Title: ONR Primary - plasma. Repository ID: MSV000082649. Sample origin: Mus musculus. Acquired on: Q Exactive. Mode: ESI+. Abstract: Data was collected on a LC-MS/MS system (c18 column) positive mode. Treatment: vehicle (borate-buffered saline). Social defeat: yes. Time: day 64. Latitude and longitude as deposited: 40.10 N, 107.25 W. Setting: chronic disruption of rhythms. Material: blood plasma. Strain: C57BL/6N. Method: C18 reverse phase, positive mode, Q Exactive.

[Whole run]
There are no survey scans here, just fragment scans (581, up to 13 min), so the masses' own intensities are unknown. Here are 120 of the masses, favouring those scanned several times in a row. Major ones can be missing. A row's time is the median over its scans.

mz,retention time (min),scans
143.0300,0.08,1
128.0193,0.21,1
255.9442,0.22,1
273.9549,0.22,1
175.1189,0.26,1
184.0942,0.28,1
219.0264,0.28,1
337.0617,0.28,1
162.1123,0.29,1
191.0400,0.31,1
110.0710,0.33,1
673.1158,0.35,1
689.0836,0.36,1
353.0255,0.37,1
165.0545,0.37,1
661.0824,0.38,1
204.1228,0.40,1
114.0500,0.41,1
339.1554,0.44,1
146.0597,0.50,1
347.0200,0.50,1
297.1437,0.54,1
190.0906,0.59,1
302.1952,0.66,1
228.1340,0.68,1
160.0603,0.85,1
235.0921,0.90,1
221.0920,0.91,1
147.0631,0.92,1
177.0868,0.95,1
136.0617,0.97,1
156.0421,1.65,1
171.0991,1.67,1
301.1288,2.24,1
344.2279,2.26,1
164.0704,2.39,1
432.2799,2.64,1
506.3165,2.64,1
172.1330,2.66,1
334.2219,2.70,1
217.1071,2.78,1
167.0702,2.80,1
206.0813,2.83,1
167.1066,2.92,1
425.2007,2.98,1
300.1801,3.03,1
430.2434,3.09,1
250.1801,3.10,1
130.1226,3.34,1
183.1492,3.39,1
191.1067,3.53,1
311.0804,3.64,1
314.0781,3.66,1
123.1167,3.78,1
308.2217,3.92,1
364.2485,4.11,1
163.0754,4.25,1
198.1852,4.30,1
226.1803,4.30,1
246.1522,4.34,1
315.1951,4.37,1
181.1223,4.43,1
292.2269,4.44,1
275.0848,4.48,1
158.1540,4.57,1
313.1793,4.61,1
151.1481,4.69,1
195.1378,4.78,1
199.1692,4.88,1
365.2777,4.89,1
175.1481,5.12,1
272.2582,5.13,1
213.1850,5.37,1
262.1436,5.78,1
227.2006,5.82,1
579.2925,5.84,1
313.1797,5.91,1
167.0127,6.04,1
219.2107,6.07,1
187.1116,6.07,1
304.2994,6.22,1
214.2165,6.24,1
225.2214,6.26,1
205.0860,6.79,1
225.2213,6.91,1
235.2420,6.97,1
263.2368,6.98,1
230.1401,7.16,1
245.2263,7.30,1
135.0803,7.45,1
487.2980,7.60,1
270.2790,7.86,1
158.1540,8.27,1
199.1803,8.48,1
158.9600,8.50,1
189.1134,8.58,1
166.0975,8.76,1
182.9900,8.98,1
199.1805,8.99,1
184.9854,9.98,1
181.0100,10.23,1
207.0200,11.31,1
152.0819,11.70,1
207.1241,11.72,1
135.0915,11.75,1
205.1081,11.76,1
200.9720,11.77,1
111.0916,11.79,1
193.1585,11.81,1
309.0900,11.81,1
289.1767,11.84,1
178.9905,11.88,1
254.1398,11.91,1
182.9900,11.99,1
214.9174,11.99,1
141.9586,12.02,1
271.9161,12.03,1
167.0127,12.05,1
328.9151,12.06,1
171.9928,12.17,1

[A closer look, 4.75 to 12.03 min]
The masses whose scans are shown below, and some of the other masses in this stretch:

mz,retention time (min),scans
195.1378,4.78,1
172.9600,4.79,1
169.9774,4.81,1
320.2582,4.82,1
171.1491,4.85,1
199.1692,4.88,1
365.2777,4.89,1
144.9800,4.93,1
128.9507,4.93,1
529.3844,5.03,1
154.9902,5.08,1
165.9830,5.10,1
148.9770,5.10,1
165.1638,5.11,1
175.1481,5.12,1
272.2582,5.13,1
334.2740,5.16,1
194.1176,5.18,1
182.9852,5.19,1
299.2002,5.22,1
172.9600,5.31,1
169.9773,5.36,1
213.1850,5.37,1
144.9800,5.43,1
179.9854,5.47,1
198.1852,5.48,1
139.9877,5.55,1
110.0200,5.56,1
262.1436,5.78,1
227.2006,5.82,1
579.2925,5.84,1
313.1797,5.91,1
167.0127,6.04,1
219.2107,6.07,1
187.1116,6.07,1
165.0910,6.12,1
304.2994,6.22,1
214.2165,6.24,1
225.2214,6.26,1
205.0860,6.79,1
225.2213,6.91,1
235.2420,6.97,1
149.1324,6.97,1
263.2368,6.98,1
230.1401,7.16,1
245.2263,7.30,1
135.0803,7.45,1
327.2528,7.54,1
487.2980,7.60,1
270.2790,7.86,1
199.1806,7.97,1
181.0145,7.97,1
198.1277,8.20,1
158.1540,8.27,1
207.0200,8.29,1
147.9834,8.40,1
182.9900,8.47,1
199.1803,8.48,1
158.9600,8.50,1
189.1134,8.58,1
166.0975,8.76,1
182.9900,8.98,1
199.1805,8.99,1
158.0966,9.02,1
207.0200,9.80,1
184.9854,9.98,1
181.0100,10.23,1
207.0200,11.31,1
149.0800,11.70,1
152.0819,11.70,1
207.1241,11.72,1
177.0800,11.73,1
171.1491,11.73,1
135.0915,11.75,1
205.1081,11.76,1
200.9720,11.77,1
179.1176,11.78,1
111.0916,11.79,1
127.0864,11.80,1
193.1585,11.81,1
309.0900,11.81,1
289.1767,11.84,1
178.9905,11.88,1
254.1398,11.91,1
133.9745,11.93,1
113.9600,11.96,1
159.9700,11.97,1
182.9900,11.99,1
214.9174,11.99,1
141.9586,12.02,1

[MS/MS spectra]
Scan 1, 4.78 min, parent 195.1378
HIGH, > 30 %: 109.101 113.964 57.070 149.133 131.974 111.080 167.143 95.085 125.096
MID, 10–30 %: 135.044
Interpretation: Likely formula C12H18O2 ([M+H]+, ion C12H19O2+). (p = 0.73).
Assigned peaks:
  167.143 = C11H19O+ (loss of CO)
  149.133 = C11H17+ (loss of CH2O2)
  125.096 = C8H13O+ (loss of C4H6O)
  111.080 = C7H11O+ (loss of C5H8O)
  109.101 = C8H13+ (loss of C4H6O2)
  95.085 = C7H11+
  57.070 = C4H9+

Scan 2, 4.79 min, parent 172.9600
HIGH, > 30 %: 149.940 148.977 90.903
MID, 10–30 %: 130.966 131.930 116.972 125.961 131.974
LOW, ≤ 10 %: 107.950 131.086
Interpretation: Likely inorganic or metal-containing ion. (p = 0.80)

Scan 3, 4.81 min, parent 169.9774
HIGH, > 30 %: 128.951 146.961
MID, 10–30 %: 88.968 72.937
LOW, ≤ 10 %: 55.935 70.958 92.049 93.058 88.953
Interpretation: Likely inorganic or metal-containing ion. (p = 0.80)

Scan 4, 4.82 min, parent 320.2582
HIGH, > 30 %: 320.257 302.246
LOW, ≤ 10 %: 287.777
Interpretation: Ion formula C20H34NO2+; adduct and structure open. This scan alone may not settle the call.

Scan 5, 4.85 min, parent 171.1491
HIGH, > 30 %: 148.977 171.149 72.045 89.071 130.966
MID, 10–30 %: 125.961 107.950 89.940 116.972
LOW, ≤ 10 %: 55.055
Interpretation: Best ion formula, uncertain: C9H19N2O+. Some main peaks are unassigned, so the spectrum may be mixed.

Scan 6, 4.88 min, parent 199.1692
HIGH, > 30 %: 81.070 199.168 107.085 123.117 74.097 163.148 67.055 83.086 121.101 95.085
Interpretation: Likely formula C12H22O2 ([M+H]+, ion C12H23O2+). (p = 0.88).
Assigned peaks:
  199.168 = precursor
  163.148 = C12H19+ (loss of 2 H2O)
  123.117 = C9H15+ (loss of C3H8O2)
  121.101 = C9H13+
  107.085 = C8H11+
  95.085 = C7H11+
  83.086 = C6H11+
  81.070 = C6H9+
  67.055 = C5H7+

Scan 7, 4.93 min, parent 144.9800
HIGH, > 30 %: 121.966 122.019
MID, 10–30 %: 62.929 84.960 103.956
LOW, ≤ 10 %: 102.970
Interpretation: Likely inorganic or metal-containing ion. (p = 0.80)

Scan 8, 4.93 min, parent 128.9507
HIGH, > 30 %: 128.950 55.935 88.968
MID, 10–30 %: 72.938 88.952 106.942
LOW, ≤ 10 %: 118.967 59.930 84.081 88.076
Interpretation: Likely inorganic or metal-containing ion. (p = 0.80)

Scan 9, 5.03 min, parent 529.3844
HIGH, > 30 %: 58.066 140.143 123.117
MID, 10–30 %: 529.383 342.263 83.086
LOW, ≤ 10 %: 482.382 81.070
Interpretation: Likely formula C28H52N2O7 ([M+H]+, ion C28H53N2O7+). (p = 0.86).
Assigned peaks:
  529.383 = precursor
  342.263 = C19H36NO4+
  140.143 = C9H18N+
  123.117 = C9H15+
  83.086 = C6H11+
  81.070 = C6H9+
  58.066 = C3H8N+

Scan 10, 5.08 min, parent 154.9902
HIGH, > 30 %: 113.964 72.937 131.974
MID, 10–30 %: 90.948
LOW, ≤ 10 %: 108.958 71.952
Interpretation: Likely inorganic or metal-containing ion. (p = 0.80)

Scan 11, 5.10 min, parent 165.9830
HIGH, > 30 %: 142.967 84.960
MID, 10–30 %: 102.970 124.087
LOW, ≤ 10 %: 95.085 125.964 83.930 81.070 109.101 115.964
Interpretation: Likely inorganic or metal-containing ion. This scan alone may not settle the call. (p = 0.78)

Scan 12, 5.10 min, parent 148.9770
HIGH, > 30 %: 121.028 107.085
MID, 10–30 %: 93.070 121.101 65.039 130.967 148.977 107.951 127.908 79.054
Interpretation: Likely iron adduct ion: FeC2H7NO3+. This scan alone may not settle the call. (p = 0.92)

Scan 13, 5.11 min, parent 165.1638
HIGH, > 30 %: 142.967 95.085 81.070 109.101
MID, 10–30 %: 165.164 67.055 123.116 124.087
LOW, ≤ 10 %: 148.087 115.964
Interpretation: Best ion formula, uncertain: C12H21+. (p = 0.62).
Assigned peaks:
  165.164 = precursor
  123.116 = C9H15+ (loss of C3H6)
  109.101 = C8H13+ (loss of C4H8)
  95.085 = C7H11+ (loss of C5H10)
  81.070 = C6H9+ (loss of C6H12)
  67.055 = C5H7+ (loss of C7H14)

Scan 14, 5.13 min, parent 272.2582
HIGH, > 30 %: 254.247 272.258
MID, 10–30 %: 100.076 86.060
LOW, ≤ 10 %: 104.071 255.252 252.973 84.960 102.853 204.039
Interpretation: Likely formula C16H33NO2 ([M+H]+, ion C16H34NO2+). (p = 0.79).
Assigned peaks:
  272.258 = precursor
  254.247 = C16H32NO+ (loss of H2O)
  104.071 = C4H10NO2+
  100.076 = C5H10NO+
  86.060 = C4H8NO+
Candidates for C16H33NO2 [M+H]+, with the chance of each:
  11% CCCCCCCCCCCCN1CCOC(O)C1 (in silico)
  89% none of these

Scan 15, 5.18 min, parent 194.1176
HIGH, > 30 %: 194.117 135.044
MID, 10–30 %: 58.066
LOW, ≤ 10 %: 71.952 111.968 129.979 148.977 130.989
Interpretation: Ion formula C11H16NO2+; adduct and structure open. This scan alone may not settle the call. (p = 0.97).
Assigned peaks:
  194.117 = precursor
  135.044 = C8H7O2+ (loss of C3H9N)
  58.066 = C3H8N+
Candidates for C11H16NO2 [M]+, with the chance of each:
  47% (4-carboxyphenyl)methyl-trimethylazanium, C[N+](C)(C)Cc1ccc(C(=O)O)cc1
  53% none of these

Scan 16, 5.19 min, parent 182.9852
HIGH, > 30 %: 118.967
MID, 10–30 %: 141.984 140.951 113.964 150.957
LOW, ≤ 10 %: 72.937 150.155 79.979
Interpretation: Likely inorganic or metal-containing ion. (p = 0.80)

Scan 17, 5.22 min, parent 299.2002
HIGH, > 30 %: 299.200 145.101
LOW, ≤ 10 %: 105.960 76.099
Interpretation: Best ion formula, uncertain: C20H27O2+. (p = 0.88).
Assigned peaks:
  299.200 = precursor
  145.101 = C11H13+

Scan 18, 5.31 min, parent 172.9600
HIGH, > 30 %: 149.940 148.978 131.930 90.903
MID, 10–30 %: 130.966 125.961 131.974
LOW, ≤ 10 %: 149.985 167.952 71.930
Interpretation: Likely inorganic or metal-containing ion. (p = 0.80)

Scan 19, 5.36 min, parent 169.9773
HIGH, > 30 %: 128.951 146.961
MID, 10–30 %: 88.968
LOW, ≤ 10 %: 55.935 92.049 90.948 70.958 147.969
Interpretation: Likely inorganic or metal-containing ion. (p = 0.80)

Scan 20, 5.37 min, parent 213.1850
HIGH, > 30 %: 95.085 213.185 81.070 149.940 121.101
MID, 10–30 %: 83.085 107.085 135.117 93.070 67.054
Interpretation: Likely formula C13H24O2 ([M+H]+, ion C13H25O2+). (p = 0.85).
Assigned peaks:
  213.185 = precursor
  135.117 = C10H15+
  107.085 = C8H11+
  95.085 = C7H11+
  93.070 = C7H9+
  83.085 = C6H11+
  81.070 = C6H9+
  67.054 = C5H7+

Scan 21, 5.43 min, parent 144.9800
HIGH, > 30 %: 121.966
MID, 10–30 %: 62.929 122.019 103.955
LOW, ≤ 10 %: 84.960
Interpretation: Likely inorganic or metal-containing ion. (p = 0.80)

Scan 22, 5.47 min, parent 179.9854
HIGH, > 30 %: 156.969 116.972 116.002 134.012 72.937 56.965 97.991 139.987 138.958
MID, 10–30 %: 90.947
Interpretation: Likely inorganic or metal-containing ion. (p = 0.80)

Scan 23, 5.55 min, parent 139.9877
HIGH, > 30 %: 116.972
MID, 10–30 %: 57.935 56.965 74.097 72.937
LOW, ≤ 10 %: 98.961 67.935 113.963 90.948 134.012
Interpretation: Likely inorganic or metal-containing ion. (p = 0.80)

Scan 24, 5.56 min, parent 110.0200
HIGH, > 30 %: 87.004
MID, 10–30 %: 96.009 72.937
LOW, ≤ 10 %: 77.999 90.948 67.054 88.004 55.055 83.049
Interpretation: Likely inorganic or metal-containing ion. This scan alone may not settle the call. (p = 0.90)

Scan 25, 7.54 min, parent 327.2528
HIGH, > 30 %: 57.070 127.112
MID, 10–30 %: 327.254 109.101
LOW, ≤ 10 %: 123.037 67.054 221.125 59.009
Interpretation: Best ion formula, uncertain: C19H35O4+.
Assigned peaks:
  327.254 = precursor
  127.112 = C8H15O+
  109.101 = C8H13+
  67.054 = C5H7+
  57.070 = C4H9+

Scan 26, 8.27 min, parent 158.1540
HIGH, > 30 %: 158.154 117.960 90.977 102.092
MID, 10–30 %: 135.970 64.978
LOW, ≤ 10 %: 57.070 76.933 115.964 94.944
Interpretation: Likely formula C9H19NO ([M+H]+, ion C9H20NO+).

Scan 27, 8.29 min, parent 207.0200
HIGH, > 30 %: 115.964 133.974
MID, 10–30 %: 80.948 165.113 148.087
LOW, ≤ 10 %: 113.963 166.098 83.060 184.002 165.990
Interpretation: Formula: undetermined. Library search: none.

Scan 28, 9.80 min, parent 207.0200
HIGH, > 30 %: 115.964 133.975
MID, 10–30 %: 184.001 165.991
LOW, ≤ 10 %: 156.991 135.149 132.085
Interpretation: Likely inorganic or metal-containing ion. This scan alone may not settle the call. (p = 0.78)

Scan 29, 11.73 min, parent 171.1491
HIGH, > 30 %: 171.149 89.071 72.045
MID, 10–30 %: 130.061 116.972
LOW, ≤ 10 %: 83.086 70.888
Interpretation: [M+H]+ of C9H18N2O; best candidate, uncertain: 3-Cyclohexyl-1,1-dimethylurea, CN(C)C(=O)NC1CCCCC1. (p = 0.52).
Assigned peaks:
  171.149 = precursor
  89.071 = C3H9N2O+ (loss of C6H10)
  83.086 = C6H11+ (loss of C3H8N2O)
  72.045 = C3H6NO+ (loss of C6H13N)
Candidates for C9H18N2O [M+H]+, with the chance of each:
  52% 3-Cyclohexyl-1,1-dimethylurea, CN(C)C(=O)NC1CCCCC1
  48% none of these

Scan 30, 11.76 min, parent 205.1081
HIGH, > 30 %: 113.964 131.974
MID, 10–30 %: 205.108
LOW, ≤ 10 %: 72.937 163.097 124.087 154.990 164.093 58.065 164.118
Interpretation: Fragments with one fitting formula: 163.097 C8H11N4+, 124.087 C6H10N3+. Formula: undetermined. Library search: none.

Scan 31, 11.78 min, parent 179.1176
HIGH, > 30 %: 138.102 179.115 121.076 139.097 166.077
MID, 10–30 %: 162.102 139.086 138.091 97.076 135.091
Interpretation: Fragments with one fitting formula: 139.097 C6H11N4+, 139.086 C7H11N2O+, 138.102 C7H12N3+, 138.091 C8H12NO+, 135.091 C8H11N2+, 121.076 C7H9N2+, 97.076 C5H9N2+. Formula: undetermined. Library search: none.

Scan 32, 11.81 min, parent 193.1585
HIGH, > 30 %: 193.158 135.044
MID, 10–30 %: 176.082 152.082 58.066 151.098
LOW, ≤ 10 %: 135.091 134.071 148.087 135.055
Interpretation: Best ion formula, uncertain: C13H21O+. This spectrum alone may not be enough to confirm it.

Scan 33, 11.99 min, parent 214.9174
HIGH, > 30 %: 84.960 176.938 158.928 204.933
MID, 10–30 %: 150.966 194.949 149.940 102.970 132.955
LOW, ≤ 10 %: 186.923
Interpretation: Likely inorganic or metal-containing ion. (p = 0.80)

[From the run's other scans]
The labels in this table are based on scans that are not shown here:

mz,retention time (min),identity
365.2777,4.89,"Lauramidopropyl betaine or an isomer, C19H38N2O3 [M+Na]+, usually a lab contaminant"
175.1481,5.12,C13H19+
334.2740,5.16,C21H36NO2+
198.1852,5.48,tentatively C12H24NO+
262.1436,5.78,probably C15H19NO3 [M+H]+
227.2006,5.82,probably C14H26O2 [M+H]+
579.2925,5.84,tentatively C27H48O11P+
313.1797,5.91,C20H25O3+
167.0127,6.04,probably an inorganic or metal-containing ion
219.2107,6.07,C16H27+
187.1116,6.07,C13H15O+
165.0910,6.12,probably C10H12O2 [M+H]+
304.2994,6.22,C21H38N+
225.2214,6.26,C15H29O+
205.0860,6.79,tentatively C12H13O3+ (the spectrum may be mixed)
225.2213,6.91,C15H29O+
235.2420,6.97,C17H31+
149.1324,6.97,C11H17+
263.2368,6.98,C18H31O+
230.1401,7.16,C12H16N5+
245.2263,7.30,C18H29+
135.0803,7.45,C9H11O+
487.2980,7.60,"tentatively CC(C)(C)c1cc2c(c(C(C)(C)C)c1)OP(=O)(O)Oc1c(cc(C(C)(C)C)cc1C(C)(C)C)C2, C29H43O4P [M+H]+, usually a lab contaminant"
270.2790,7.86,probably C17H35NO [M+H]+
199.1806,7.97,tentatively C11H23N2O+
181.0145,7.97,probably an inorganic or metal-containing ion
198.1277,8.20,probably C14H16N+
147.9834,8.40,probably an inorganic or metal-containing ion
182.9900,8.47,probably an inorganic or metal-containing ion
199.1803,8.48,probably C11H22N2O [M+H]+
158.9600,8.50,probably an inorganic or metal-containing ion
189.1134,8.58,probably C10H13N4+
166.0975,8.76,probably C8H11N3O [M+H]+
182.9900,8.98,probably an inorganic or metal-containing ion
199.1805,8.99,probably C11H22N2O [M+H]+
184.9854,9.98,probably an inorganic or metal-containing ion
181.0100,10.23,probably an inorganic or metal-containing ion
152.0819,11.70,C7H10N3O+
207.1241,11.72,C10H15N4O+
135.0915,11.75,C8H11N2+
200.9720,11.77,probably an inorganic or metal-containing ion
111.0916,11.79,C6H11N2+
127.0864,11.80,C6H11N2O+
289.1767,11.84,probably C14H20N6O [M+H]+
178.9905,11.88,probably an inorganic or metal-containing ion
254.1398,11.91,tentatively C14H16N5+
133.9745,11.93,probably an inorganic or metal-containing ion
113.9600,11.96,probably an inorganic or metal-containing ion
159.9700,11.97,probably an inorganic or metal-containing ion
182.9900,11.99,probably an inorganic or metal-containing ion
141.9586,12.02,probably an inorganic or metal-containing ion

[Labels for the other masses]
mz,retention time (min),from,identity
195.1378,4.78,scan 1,probably C12H18O2 [M+H]+
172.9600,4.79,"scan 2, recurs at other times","probably an inorganic or metal-containing ion (perhaps background, or a peak's tail)"
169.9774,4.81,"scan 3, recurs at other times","probably an inorganic or metal-containing ion (perhaps background, or a peak's tail)"
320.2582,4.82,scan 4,probably C20H34NO2+
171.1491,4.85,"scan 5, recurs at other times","tentatively C9H19N2O+ (the spectrum may be mixed) (perhaps background, or a peak's tail)"
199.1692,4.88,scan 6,probably C12H22O2 [M+H]+
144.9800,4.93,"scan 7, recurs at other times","probably an inorganic or metal-containing ion (perhaps background, or a peak's tail)"
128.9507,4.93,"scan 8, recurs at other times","probably an inorganic or metal-containing ion (perhaps background, or a peak's tail)"
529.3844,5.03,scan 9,probably C28H52N2O7 [M+H]+
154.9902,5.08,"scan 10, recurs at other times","probably an inorganic or metal-containing ion (perhaps background, or a peak's tail)"
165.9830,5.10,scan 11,probably an inorganic or metal-containing ion
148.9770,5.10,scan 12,probably an iron adduct ion
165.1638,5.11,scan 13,tentatively C12H21+
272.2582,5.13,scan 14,probably C16H33NO2 [M+H]+
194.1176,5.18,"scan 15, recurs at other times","probably C11H16NO2+ (perhaps background, or a peak's tail)"
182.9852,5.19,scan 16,probably an inorganic or metal-containing ion
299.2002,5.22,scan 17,tentatively C20H27O2+
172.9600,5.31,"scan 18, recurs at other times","probably an inorganic or metal-containing ion (perhaps background, or a peak's tail)"
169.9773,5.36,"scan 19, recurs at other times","probably an inorganic or metal-containing ion (perhaps background, or a peak's tail)"
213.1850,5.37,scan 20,probably C13H24O2 [M+H]+
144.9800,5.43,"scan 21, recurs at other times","probably an inorganic or metal-containing ion (perhaps background, or a peak's tail)"
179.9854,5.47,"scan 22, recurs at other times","probably an inorganic or metal-containing ion (perhaps background, or a peak's tail)"
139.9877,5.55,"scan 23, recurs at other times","probably an inorganic or metal-containing ion (perhaps background, or a peak's tail)"
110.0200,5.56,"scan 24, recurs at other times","probably an inorganic or metal-containing ion (perhaps background, or a peak's tail)"
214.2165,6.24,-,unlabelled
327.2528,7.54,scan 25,tentatively C19H35O4+
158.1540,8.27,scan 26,probably C9H19NO [M+H]+
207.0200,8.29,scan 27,unlabelled
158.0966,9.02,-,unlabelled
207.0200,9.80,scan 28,probably an inorganic or metal-containing ion
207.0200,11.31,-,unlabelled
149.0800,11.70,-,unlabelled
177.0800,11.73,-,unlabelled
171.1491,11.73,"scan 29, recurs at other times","tentatively 3-Cyclohexyl-1,1-dimethylurea, C9H18N2O [M+H]+ (perhaps background, or a peak's tail)"
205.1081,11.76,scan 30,unlabelled
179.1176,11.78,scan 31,unlabelled
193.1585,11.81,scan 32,tentatively C13H21O+
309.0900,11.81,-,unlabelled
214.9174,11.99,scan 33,probably an inorganic or metal-containing ion